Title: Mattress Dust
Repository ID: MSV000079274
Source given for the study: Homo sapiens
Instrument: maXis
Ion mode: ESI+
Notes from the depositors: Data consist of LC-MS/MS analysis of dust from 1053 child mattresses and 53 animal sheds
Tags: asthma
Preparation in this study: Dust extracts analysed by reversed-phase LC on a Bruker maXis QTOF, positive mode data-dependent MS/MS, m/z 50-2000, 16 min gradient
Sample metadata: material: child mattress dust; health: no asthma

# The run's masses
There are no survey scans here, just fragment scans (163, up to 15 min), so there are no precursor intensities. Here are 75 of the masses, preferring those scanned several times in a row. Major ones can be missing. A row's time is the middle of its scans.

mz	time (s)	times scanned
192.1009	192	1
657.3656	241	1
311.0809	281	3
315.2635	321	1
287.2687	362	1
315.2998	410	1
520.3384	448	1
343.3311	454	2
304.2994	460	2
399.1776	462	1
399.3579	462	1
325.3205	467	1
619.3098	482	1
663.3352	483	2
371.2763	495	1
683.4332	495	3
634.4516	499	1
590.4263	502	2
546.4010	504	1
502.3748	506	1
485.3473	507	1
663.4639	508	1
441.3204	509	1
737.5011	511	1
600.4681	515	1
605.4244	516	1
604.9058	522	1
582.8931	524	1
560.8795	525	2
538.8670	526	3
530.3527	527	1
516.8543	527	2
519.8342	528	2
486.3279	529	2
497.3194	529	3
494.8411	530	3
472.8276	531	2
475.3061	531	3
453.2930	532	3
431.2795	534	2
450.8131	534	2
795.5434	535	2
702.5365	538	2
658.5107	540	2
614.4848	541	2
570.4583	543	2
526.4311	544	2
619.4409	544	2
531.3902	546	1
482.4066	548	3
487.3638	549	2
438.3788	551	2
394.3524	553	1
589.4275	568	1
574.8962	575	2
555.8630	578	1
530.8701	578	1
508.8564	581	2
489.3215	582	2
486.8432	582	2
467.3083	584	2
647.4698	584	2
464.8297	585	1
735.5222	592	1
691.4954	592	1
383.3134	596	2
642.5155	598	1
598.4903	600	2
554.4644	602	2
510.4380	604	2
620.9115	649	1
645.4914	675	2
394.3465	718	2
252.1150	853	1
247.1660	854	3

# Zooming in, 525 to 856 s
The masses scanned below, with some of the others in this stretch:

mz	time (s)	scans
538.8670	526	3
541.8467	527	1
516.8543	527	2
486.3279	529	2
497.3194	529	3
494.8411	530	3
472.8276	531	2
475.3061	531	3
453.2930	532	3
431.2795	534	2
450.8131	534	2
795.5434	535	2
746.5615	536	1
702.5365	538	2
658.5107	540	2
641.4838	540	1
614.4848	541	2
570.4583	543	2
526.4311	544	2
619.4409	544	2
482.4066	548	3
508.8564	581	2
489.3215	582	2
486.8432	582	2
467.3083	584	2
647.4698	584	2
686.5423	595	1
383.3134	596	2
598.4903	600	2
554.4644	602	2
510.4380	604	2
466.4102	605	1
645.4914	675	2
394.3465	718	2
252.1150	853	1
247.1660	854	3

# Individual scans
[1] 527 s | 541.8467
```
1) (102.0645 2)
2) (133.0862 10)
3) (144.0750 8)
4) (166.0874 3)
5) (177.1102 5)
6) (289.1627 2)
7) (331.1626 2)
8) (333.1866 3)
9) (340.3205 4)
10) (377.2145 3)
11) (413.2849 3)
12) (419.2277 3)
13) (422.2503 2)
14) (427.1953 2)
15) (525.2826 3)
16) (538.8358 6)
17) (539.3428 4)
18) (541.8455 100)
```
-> Low-mass fragments fit 144.0750 C5H10N3O2+, 102.0645 C3H8N3O+.

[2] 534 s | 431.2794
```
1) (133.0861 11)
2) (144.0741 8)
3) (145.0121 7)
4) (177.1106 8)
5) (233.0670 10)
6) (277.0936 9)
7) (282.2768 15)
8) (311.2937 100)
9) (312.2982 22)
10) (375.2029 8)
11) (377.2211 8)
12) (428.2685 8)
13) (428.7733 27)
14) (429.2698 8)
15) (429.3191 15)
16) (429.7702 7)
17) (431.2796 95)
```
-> Best ion formula, uncertain: C26H39O5+. A better scan would help confirm this.

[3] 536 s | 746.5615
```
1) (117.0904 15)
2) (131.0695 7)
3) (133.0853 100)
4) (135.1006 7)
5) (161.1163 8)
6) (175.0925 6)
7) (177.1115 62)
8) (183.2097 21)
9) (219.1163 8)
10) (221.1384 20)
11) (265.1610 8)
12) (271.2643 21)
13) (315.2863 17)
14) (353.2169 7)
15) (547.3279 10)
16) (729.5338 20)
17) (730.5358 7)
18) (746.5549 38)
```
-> Best ion formula, uncertain: C37H80NO13+.
Assigned peaks:
- m/z 117.0904 C6H13O2+
- m/z 131.0695 C6H11O3+
- m/z 135.1006 C6H15O3+
- m/z 161.1163 C8H17O3+
- m/z 183.2097 C13H27+
- m/z 219.1163 C17H15+
- m/z 265.1610 C19H21O+
- m/z 271.2643 C17H35O2+
- m/z 315.2863 C19H39O3+
- m/z 353.2169 C16H33O8+
- m/z 547.3279 C24H51O13+ (C13H29N lost)
- m/z 729.5338 C37H77O13+ (NH3 lost)
- m/z 746.5549 C37H80NO13+ (precursor)
Structure candidates for C37H76O13 [M+NH4]+, most likely first:
- CCCCCCCCCCCCCOCCOCCOCCOCCOCCOCCOCCOCCOCCOCCOCCOCCO (28%)
- CC(C)CCCCCCCCCCOCCOCCOCCOCCOCCOCCOCCOCCOCCOCCOCCOCCO (4%)
- CCCCCCC(CCCCC)COCCOCCOCCOCCOCCOCCOCCOCCOCCOCCOCCOCCO (3%)
- something else (65%)

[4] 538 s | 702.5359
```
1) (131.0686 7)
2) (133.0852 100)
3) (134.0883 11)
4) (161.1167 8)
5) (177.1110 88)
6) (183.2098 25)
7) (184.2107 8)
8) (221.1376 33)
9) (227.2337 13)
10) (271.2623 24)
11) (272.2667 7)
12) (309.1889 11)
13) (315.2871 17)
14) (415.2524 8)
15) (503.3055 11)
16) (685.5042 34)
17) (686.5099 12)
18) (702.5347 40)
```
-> Likely formula C35H72O12 ([M+NH4]+, ion C35H76NO12+).
Assigned peaks:
- m/z 131.0686 C6H11O3+
- m/z 161.1167 C8H17O3+
- m/z 183.2098 C13H27+
- m/z 271.2623 C17H35O2+
- m/z 309.1889 C14H29O7+
- m/z 315.2871 C19H39O3+
- m/z 415.2524 C18H39O10+
- m/z 503.3055 C22H47O12+ (C13H29N lost)
- m/z 685.5042 C35H73O12+ (NH3 lost)
- m/z 702.5347 C35H76NO12+ (precursor)
Structure candidates for C35H72O12 [M+NH4]+, most likely first:
- CCCCCCCCCCCCCOCCOCCOCCOCCOCCOCCOCCOCCOCCOCCOCCO (32%)
- CC(C)CCCCCCCCCCOCCOCCOCCOCCOCCOCCOCCOCCOCCOCCOCCO (4%)
- something else (64%)

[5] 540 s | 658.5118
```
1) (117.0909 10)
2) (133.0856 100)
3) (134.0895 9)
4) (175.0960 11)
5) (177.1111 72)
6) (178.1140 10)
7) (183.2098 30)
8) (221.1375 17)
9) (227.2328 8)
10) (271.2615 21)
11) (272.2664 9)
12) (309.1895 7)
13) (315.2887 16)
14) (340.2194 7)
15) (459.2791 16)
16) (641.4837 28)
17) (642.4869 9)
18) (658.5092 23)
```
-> Tentatively C13-Alcohol-10-ethoxylate, CCCCCCCCCCCCCOCCOCCOCCOCCOCCOCCOCCOCCOCCOCCO or a related isomer (C33H68O11, [M+NH4]+).
Assigned peaks:
- m/z 117.0909 C6H13O2+
- m/z 175.0960 C8H15O4+
- m/z 183.2098 C13H27+
- m/z 271.2615 C17H35O2+
- m/z 309.1895 C14H29O7+
- m/z 315.2887 C19H39O3+
- m/z 459.2791 C20H43O11+ (C13H29N lost)
- m/z 641.4837 C33H69O11+ (NH3 lost)
- m/z 658.5092 C33H72NO11+ (precursor)
Structure candidates for C33H68O11 [M+NH4]+, most likely first:
- C13-Alcohol-10-ethoxylate, CCCCCCCCCCCCCOCCOCCOCCOCCOCCOCCOCCOCCOCCOCCO (41%)
- CC(C)CCCCCCCCCCOCCOCCOCCOCCOCCOCCOCCOCCOCCOCCO (4%)
- something else (55%)

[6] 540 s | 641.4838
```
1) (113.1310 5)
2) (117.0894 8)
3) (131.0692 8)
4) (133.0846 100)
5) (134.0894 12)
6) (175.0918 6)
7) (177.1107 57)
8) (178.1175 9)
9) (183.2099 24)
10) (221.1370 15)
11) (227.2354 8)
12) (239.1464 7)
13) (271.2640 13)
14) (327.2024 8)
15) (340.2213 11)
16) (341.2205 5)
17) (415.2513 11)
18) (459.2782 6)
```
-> Elutes with scan 5, and the two masses fit one molecule, C33H68O11, as [M+NH4]+ there and [M+H]+ here. Tentatively C13-Alcohol-10-ethoxylate, CCCCCCCCCCCCCOCCOCCOCCOCCOCCOCCOCCOCCOCCOCCO or a related isomer (C33H68O11, [M+H]+).
Assigned peaks:
- m/z 113.1310 C8H17+
- m/z 117.0894 C6H13O2+
- m/z 131.0692 C6H11O3+
- m/z 183.2099 C13H27+
- m/z 227.2354 C15H31O+
- m/z 239.1464 C10H23O6+
- m/z 271.2640 C17H35O2+
- m/z 327.2024 C14H31O8+
- m/z 341.2205 C15H33O8+
- m/z 415.2513 C18H39O10+
- m/z 459.2782 C20H43O11+ (C13H26 lost)
Structure candidates for C33H68O11 [M+H]+, most likely first:
- C13-Alcohol-10-ethoxylate, CCCCCCCCCCCCCOCCOCCOCCOCCOCCOCCOCCOCCOCCOCCO (35%)
- CC(C)CCCCCCCCCCOCCOCCOCCOCCOCCOCCOCCOCCOCCOCCO (5%)
- something else (60%)

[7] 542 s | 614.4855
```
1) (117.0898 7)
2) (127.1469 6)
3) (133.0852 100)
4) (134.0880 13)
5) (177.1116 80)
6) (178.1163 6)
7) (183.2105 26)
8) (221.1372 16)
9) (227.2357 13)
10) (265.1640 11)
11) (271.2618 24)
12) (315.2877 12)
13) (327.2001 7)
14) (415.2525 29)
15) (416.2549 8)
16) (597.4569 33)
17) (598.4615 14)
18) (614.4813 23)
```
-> Tentatively CCCCCCCCCCCCCOCCOCCOCCOCCOCCOCCOCCOCCOCCO or a related isomer (C31H64O10, [M+NH4]+).
Assigned peaks:
- m/z 117.0898 C6H13O2+
- m/z 127.1469 C9H19+
- m/z 183.2105 C13H27+
- m/z 227.2357 C15H31O+
- m/z 265.1640 C12H25O6+
- m/z 271.2618 C17H35O2+
- m/z 315.2877 C19H39O3+
- m/z 327.2001 C14H31O8+
- m/z 415.2525 C18H39O10+ (C13H29N lost)
- m/z 597.4569 C31H65O10+ (NH3 lost)
- m/z 614.4813 C31H68NO10+ (precursor)
Structure candidates for C31H64O10 [M+NH4]+, most likely first:
- CCCCCCCCCCCCCOCCOCCOCCOCCOCCOCCOCCOCCOCCO (37%)
- CC(C)CCCCCCCCCCOCCOCCOCCOCCOCCOCCOCCOCCOCCO (6%)
- CCCCCCCCCCC(C)COCCOCCOCCOCCOCCOCCOCCOCCOCCO (4%)
- something else (53%)

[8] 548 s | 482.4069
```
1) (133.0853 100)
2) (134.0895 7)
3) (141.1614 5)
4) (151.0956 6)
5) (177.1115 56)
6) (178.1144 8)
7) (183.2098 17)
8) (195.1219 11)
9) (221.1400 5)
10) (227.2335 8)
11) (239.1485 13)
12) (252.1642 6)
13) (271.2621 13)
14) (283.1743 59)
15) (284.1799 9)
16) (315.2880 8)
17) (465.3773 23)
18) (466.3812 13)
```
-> Likely formula C25H52O7 ([M+NH4]+, ion C25H56NO7+).
Assigned peaks:
- m/z 151.0956 C6H15O4+
- m/z 183.2098 C13H27+
- m/z 195.1219 C8H19O5+
- m/z 239.1485 C10H23O6+
- m/z 283.1743 C12H27O7+ (C13H29N lost)
- m/z 465.3773 C25H53O7+ (NH3 lost)
Structure candidates for C25H52O7 [M+NH4]+, most likely first:
- CCCCCCCCCCCCCOCCOCCOCCOCCOCCOCCO (24%)
- CCCCCCCCCCCC(C)OCCOCCOCCOCCOCCOCCO (in silico) (8%)
- something else (68%)

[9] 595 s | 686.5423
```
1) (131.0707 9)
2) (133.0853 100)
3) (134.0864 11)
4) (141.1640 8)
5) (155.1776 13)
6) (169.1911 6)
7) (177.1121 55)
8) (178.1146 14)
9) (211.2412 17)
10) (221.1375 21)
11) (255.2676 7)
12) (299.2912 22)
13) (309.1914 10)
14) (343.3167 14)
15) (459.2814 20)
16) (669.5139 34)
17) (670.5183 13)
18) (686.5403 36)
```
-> Likely formula C35H72O11 ([M+NH4]+, ion C35H76NO11+).
Assigned peaks:
- m/z 131.0707 C6H11O3+
- m/z 141.1640 C10H21+
- m/z 155.1776 C11H23+
- m/z 211.2412 C15H31+
- m/z 255.2676 C17H35O+
- m/z 299.2912 C19H39O2+
- m/z 309.1914 C14H29O7+
- m/z 343.3167 C21H43O3+
- m/z 459.2814 C20H43O11+
- m/z 669.5139 C35H73O11+ (NH3 lost)
- m/z 686.5403 C35H76NO11+ (precursor)
Structure candidates for C35H72O11 [M+NH4]+, most likely first:
- CCCCCCCCCCCCCCCOCCOCCOCCOCCOCCOCCOCCOCCOCCOCCO (45%)
- something else (55%)

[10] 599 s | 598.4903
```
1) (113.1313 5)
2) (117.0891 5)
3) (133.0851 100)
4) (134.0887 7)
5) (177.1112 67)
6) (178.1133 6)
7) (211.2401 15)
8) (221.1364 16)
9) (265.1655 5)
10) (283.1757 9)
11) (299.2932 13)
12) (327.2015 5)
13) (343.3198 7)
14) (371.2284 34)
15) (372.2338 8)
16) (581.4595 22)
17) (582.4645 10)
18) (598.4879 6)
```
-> Tentatively CCCCCCCCCCCCCCCOCCOCCOCCOCCOCCOCCOCCOCCO or a related isomer (C31H64O9, [M+NH4]+).
Assigned peaks:
- m/z 113.1313 C8H17+
- m/z 117.0891 C6H13O2+
- m/z 211.2401 C15H31+
- m/z 265.1655 C12H25O6+
- m/z 283.1757 C12H27O7+
- m/z 299.2932 C19H39O2+
- m/z 327.2015 C14H31O8+
- m/z 371.2284 C16H35O9+
- m/z 581.4595 C31H65O9+ (NH3 lost)
- m/z 598.4879 C31H68NO9+ (precursor)
Structure candidates for C31H64O9 [M+NH4]+, most likely first:
- CCCCCCCCCCCCCCCOCCOCCOCCOCCOCCOCCOCCOCCO (41%)
- something else (59%)

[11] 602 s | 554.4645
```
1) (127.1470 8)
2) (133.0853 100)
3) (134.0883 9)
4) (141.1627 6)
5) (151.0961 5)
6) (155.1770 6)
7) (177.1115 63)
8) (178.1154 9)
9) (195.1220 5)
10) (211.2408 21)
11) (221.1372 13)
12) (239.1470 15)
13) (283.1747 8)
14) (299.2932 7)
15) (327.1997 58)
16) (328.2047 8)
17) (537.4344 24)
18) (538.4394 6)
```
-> Tentatively CCCCCCCCCCCCCCCOCCOCCOCCOCCOCCOCCOCCO or a related isomer (C29H60O8, [M+NH4]+). Class: Organooxygen compounds.
Assigned peaks:
- m/z 127.1470 C9H19+
- m/z 141.1627 C10H21+
- m/z 151.0961 C6H15O4+
- m/z 195.1220 C8H19O5+
- m/z 211.2408 C15H31+
- m/z 239.1470 C10H23O6+
- m/z 283.1747 C12H27O7+
- m/z 299.2932 C19H39O2+
- m/z 327.1997 C14H31O8+
- m/z 537.4344 C29H61O8+ (NH3 lost)

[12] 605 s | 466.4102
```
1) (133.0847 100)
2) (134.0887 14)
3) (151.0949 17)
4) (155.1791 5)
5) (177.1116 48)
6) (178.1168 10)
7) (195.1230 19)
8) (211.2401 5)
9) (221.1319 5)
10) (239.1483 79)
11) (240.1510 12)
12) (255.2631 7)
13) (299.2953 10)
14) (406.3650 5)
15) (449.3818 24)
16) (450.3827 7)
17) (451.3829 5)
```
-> Tentatively CCCCCCCCCCCCCCCOCCOCCOCCOCCOCCO or a related isomer (C25H52O6, [M+NH4]+). Class: Organooxygen compounds.
Assigned peaks:
- m/z 151.0949 C6H15O4+
- m/z 155.1791 C11H23+
- m/z 195.1230 C8H19O5+
- m/z 211.2401 C15H31+
- m/z 239.1483 C10H23O6+
- m/z 449.3818 C25H53O6+ (NH3 lost)

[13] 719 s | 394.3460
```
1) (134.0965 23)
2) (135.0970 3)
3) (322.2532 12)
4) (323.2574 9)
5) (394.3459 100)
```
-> [M+H]+ of C28H43N, probably DODPA, CC(C)(C)CC(C)(C)c1ccc(Nc2ccc(C(C)(C)CC(C)(C)C)cc2)cc1. Class: Benzene and substituted derivatives.
Assigned peaks:
- m/z 134.0965 C9H12N+
- m/z 322.2532 C23H32N+ (C5H12 lost)
- m/z 394.3459 C28H44N+ (precursor)
Structure candidates for C28H43N [M+H]+, most likely first:
- DODPA, CC(C)(C)CC(C)(C)c1ccc(Nc2ccc(C(C)(C)CC(C)(C)C)cc2)cc1 (71%)
- CCCCCC(C)(C)c1ccc(Nc2ccc(C(C)(C)CCCCC)cc2)cc1 (12%)
- CCC(C)(C)C(C)(C)c1ccc(Nc2ccc(C(C)(C)C(C)(C)CC)cc2)cc1 (4%)
- something else (13%)

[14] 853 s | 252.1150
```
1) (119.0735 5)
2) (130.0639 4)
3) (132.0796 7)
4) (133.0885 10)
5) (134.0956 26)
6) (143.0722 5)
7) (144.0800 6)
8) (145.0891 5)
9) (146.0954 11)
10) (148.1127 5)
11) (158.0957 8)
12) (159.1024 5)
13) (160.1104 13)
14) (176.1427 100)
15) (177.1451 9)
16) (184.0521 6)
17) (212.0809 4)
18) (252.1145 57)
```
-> Ranked ion formulas (unconfirmed): C14H19ClNO+ 0.40.

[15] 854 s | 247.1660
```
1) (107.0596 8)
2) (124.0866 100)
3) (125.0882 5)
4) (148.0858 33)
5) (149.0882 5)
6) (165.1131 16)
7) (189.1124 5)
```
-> Best ion formula, uncertain: C12H19N6+.
Assigned peaks:
- m/z 107.0596 C6H7N2+ (C6H12N4 lost)
- m/z 124.0866 C6H10N3+ (C6H9N3 lost)
- m/z 148.0858 C8H10N3+ (C4H9N3 lost)
- m/z 165.1131 C8H13N4+ (C4H6N2 lost)
- m/z 189.1124 C10H13N4+ (C2H6N2 lost)

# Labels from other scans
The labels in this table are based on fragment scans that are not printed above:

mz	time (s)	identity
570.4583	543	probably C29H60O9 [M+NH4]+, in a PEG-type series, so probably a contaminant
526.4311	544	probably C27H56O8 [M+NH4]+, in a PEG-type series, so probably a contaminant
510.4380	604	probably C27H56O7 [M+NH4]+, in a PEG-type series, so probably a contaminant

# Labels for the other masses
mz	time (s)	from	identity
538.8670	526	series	probably an ethoxylated polymer, one of a series 44.026 Da apart in neutral mass
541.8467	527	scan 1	unlabelled
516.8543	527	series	probably an ethoxylated polymer, one of a series 44.026 Da apart in neutral mass
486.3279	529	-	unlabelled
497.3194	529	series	probably an ethoxylated polymer, one of a series 44.026 Da apart in neutral mass
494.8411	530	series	probably an ethoxylated polymer, one of a series 44.026 Da apart in neutral mass
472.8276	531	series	probably an ethoxylated polymer, one of a series 44.026 Da apart in neutral mass
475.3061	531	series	probably an ethoxylated polymer, one of a series 44.026 Da apart in neutral mass
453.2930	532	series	probably an ethoxylated polymer, one of a series 44.026 Da apart in neutral mass
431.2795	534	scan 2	tentatively C26H39O5+, in a PEG-type series, so probably a contaminant
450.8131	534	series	probably an ethoxylated polymer, one of a series 44.026 Da apart in neutral mass
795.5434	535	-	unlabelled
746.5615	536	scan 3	tentatively C37H80NO13+, in a PEG-type series, so probably a contaminant
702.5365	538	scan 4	probably C35H72O12 [M+NH4]+, in a PEG-type series, so probably a contaminant
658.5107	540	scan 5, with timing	probably [M+NH4]+ of the molecule that gives 641.4838 (tentatively C13-Alcohol-10-ethoxylate or an isomer), usually a lab contaminant
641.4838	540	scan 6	tentatively C13-Alcohol-10-ethoxylate or an isomer, C33H68O11 [M+H]+, usually a lab contaminant
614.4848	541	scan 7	tentatively CCCCCCCCCCCCCOCCOCCOCCOCCOCCOCCOCCOCCOCCO or an isomer, C31H64O10 [M+NH4]+, usually a lab contaminant
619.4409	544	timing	probably [M+Na]+ of the molecule that gives 614.4848 (tentatively CCCCCCCCCCCCCOCCOCCOCCOCCOCCOCCOCCOCCOCCO or an isomer), usually a lab contaminant
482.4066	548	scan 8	probably C25H52O7 [M+NH4]+, in a PEG-type series, so probably a contaminant
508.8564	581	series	probably an ethoxylated polymer, one of a series 44.026 Da apart in neutral mass
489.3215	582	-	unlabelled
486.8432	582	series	probably an ethoxylated polymer, one of a series 44.026 Da apart in neutral mass
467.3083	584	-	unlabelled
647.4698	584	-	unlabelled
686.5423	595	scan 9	probably C35H72O11 [M+NH4]+, in a PEG-type series, so probably a contaminant
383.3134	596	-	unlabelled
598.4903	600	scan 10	tentatively CCCCCCCCCCCCCCCOCCOCCOCCOCCOCCOCCOCCOCCO or an isomer, C31H64O9 [M+NH4]+, usually a lab contaminant
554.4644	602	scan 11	tentatively CCCCCCCCCCCCCCCOCCOCCOCCOCCOCCOCCOCCO or an isomer, C29H60O8 [M+NH4]+, usually a lab contaminant
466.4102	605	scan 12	tentatively CCCCCCCCCCCCCCCOCCOCCOCCOCCOCCO or an isomer, C25H52O6 [M+NH4]+, usually a lab contaminant
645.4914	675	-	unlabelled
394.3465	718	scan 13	likely DODPA, C28H43N [M+H]+, usually a lab contaminant
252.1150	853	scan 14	unlabelled
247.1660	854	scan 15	tentatively C12H19N6+

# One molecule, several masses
- At 540 s, 2 masses probably come from one molecule, tentatively C13-Alcohol-10-ethoxylate or an isomer (C33H68O11), usually a lab contaminant: 641.4838 [M+H]+ and 658.5107 [M+NH4]+.
- At 541 s, 2 masses probably come from one molecule, tentatively CCCCCCCCCCCCCOCCOCCOCCOCCOCCOCCOCCOCCOCCO or an isomer (C31H64O10), usually a lab contaminant: 614.4848 [M+NH4]+ and 619.4409 [M+Na]+.